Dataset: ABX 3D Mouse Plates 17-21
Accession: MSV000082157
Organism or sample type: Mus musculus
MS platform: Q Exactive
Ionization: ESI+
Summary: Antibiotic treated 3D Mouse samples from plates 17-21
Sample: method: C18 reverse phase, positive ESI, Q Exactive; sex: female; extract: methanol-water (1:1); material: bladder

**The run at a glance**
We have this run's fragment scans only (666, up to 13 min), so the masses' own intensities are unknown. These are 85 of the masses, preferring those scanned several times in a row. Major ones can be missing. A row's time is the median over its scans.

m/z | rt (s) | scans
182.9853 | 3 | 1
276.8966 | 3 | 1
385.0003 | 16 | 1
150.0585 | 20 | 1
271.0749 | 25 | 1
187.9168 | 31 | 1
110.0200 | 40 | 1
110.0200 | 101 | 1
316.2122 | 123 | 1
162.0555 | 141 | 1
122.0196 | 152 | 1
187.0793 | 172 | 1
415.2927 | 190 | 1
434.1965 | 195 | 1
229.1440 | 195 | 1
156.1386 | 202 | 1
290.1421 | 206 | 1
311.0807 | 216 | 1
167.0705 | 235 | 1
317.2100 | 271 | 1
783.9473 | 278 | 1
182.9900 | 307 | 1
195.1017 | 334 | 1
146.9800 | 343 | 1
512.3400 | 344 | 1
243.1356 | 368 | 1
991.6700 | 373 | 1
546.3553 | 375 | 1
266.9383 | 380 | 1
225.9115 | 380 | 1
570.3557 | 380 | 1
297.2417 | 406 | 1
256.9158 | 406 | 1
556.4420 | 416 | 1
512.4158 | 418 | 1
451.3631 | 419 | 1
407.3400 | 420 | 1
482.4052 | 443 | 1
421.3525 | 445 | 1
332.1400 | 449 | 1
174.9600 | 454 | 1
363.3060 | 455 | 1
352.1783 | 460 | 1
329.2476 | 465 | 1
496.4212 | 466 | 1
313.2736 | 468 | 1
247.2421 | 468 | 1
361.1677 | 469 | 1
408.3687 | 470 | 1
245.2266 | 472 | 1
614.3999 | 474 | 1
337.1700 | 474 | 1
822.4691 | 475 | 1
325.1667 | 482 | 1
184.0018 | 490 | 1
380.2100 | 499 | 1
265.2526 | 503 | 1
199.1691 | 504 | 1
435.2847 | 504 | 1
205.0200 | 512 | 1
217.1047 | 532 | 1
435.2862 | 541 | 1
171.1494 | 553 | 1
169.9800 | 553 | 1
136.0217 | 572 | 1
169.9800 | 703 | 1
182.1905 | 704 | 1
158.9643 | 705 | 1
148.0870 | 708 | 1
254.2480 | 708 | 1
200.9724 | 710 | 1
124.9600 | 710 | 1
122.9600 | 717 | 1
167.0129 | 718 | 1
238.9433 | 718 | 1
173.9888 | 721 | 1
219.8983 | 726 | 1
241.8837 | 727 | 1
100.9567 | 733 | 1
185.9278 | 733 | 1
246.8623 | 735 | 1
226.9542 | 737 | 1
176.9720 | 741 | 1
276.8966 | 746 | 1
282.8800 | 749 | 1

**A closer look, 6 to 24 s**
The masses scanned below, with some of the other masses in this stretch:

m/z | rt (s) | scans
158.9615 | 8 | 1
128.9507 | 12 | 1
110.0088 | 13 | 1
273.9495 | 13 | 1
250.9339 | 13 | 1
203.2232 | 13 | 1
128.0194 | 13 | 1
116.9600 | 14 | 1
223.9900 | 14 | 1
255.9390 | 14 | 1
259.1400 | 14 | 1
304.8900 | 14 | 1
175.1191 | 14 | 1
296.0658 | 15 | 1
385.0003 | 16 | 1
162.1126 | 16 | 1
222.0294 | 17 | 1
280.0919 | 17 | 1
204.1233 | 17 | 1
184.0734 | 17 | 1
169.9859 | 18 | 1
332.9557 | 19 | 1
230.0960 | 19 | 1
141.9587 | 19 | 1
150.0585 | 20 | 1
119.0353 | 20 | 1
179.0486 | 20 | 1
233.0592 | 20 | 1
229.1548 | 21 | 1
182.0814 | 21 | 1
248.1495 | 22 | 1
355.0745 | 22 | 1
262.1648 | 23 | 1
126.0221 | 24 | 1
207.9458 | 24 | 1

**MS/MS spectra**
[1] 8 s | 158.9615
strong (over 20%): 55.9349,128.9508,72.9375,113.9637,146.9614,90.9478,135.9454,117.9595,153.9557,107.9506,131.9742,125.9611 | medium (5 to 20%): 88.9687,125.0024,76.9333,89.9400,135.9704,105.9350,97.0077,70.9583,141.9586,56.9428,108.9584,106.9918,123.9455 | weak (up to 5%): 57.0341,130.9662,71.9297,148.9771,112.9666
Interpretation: Reads as salt cluster ion.

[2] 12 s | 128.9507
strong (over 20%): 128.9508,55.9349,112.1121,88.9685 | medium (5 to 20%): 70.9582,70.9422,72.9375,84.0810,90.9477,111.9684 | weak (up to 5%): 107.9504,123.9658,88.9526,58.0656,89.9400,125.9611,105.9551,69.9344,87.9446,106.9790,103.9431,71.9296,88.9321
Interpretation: Reads as inorganic or metal-containing ion.

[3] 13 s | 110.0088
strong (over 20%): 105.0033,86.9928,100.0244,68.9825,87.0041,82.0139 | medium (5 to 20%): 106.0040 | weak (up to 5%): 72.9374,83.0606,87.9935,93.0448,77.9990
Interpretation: Reads as magnesium adduct ion (MgC3H4NO2+).

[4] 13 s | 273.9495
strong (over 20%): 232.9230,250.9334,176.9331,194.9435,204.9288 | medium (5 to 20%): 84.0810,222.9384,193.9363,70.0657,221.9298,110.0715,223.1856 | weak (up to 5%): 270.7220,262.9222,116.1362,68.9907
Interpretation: Reads as inorganic or metal-containing ion.

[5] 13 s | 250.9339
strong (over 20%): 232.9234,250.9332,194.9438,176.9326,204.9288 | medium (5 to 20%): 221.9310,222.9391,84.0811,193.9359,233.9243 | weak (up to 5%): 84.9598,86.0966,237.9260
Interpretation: Reads as inorganic or metal-containing ion.

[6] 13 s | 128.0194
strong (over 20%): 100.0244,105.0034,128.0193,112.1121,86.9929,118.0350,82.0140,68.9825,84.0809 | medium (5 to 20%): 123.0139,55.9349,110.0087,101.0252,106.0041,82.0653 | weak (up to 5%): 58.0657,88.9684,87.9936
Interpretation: Reads as magnesium adduct ion (MgC3H6NO3+).

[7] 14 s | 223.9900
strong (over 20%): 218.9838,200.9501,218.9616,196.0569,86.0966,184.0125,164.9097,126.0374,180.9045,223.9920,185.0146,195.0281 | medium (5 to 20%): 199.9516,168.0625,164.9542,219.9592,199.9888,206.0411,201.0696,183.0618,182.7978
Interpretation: Reads as inorganic or metal-containing ion. This scan alone may not settle the call.

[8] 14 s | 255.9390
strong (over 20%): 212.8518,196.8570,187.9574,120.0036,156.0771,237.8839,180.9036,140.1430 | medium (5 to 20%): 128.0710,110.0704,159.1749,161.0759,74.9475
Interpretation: Reads as inorganic or metal-containing ion.

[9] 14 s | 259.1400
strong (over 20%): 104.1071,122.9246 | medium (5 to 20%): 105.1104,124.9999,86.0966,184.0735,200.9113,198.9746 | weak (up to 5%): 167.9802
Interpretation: Ion formula probably C10H19N4O4+. This ion alone may not settle the call.
Fragment ions:
86.0966 = C5H12N+
104.1071 = C5H14NO+

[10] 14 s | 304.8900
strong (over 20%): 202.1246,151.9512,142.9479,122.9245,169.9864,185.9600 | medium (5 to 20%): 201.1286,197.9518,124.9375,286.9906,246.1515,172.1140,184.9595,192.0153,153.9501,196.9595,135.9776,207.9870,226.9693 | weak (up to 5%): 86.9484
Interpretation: Reads as inorganic or metal-containing ion.

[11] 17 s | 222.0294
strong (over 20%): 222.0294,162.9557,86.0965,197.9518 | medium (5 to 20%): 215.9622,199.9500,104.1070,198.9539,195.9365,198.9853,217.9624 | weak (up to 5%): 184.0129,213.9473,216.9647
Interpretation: [M+K]+ of C5H14NO4P; best candidate, uncertain: Phosphocholine, C[N+](C)(C)CCOP(=O)([O-])O. Class: Organic phosphoric acids and derivatives.
Fragment ions:
86.0965 = C5H12N+
104.1070 = C5H14NO+
162.9557 = C2H5KO4P+
222.0294 = C5H14KNO4P+ (precursor)
Chance of each structure for C5H14NO4P [M+K]+:
Phosphocholine, C[N+](C)(C)CCOP(=O)([O-])O 63%
other 37%

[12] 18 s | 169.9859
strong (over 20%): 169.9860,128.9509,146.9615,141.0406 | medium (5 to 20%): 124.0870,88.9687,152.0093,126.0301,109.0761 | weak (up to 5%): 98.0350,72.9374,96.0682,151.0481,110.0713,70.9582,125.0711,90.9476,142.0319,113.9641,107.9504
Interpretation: Reads as inorganic or metal-containing ion. This scan alone may not settle the call.

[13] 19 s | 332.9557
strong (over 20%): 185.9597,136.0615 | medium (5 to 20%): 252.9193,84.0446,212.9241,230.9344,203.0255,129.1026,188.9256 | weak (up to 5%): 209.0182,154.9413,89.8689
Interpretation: Reads as inorganic or metal-containing ion.

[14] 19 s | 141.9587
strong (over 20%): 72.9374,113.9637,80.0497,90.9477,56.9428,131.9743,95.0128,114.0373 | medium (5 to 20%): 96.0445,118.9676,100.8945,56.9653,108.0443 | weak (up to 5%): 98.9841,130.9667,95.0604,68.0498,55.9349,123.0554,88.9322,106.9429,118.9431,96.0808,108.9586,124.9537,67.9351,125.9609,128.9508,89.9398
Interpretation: Reads as inorganic or metal-containing ion.

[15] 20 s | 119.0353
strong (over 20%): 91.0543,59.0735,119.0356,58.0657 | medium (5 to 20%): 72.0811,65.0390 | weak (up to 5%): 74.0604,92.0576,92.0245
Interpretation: Ion formula C5H3N4+; adduct and structure open. This ion alone may not settle the call.

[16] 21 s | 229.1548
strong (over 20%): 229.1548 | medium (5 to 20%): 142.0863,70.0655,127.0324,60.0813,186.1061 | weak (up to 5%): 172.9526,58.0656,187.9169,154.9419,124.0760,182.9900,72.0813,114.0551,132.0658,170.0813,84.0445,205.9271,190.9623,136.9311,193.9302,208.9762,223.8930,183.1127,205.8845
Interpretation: Ion formula C11H21N2O3+; adduct and structure open. This scan alone may not settle the call.
Fragment ions:
58.0656 = C3H8N+
60.0813 = C3H10N+
70.0655 = C4H8N+
72.0813 = C4H10N+
84.0445 = C4H6NO+
114.0551 = C5H8NO2+
124.0760 = C7H10NO+
132.0658 = C5H10NO3+
142.0863 = C7H12NO2+
170.0813 = C8H12NO3+
229.1548 = C11H21N2O3+ (precursor)

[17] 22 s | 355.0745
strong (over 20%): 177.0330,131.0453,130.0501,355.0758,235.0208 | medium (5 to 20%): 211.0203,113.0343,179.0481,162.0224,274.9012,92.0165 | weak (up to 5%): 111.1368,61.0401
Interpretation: Likely Cys-Gly disulfide, NC(CSSCC(N)C(=O)NCC(=O)O)C(=O)NCC(=O)O or a close isomer (C10H18N4O6S2, [M+H]+). Class: Carboxylic acids and derivatives.
Fragment ions:
92.0165 = C2H6NOS+
113.0343 = C4H5N2O2+
130.0501 = C5H8NO3+
131.0453 = C4H7N2O3+
162.0224 = C5H8NO3S+
177.0330 = C5H9N2O3S+
179.0481 = C5H11N2O3S+
211.0203 = C5H11N2O3S2+
235.0208 = C7H11N2O3S2+
355.0758 = C10H19N4O6S2+ (precursor)

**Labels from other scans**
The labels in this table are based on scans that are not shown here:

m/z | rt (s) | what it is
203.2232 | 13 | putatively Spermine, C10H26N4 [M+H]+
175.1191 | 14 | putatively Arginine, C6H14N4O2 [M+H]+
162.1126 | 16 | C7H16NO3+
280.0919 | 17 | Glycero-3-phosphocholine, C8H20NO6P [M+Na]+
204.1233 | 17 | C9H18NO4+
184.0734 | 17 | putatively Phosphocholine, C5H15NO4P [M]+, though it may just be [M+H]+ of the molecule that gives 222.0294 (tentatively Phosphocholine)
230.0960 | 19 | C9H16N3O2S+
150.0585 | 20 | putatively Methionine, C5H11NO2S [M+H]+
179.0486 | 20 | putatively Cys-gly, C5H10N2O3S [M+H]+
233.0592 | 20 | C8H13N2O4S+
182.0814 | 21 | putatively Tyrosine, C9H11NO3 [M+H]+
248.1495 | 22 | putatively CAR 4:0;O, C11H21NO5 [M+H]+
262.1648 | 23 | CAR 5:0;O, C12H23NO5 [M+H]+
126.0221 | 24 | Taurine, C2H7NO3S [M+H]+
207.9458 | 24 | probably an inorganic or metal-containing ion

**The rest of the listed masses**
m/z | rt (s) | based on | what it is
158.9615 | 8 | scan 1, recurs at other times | probably a salt cluster ion (perhaps background, or a peak's tail)
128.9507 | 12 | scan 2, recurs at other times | probably an inorganic or metal-containing ion (perhaps background, or a peak's tail)
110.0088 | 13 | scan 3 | probably a magnesium adduct ion
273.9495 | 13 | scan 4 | probably an inorganic or metal-containing ion
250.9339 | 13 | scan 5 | probably an inorganic or metal-containing ion
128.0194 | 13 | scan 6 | probably a magnesium adduct ion
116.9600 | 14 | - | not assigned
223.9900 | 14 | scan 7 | probably an inorganic or metal-containing ion
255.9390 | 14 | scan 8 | probably an inorganic or metal-containing ion
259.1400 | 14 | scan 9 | tentatively C10H19N4O4+
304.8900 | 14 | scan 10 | probably an inorganic or metal-containing ion
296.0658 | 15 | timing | probably [M+K]+ of the molecule that gives 280.0919 (Glycero-3-phosphocholine)
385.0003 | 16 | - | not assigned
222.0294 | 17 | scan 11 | tentatively Phosphocholine, C5H14NO4P [M+K]+
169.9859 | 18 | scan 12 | probably an inorganic or metal-containing ion
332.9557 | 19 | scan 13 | probably an inorganic or metal-containing ion
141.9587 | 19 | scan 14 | probably an inorganic or metal-containing ion
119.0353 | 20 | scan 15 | probably C5H3N4+
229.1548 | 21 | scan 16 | probably C11H21N2O3+
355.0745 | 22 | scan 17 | likely Cys-Gly disulfide or an isomer, C10H18N4O6S2 [M+H]+

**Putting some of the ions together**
- At 17 s, 2 masses probably come from one molecule, Glycero-3-phosphocholine (C8H20NO6P): 280.0919 [M+Na]+ and 296.0658 [M+K]+.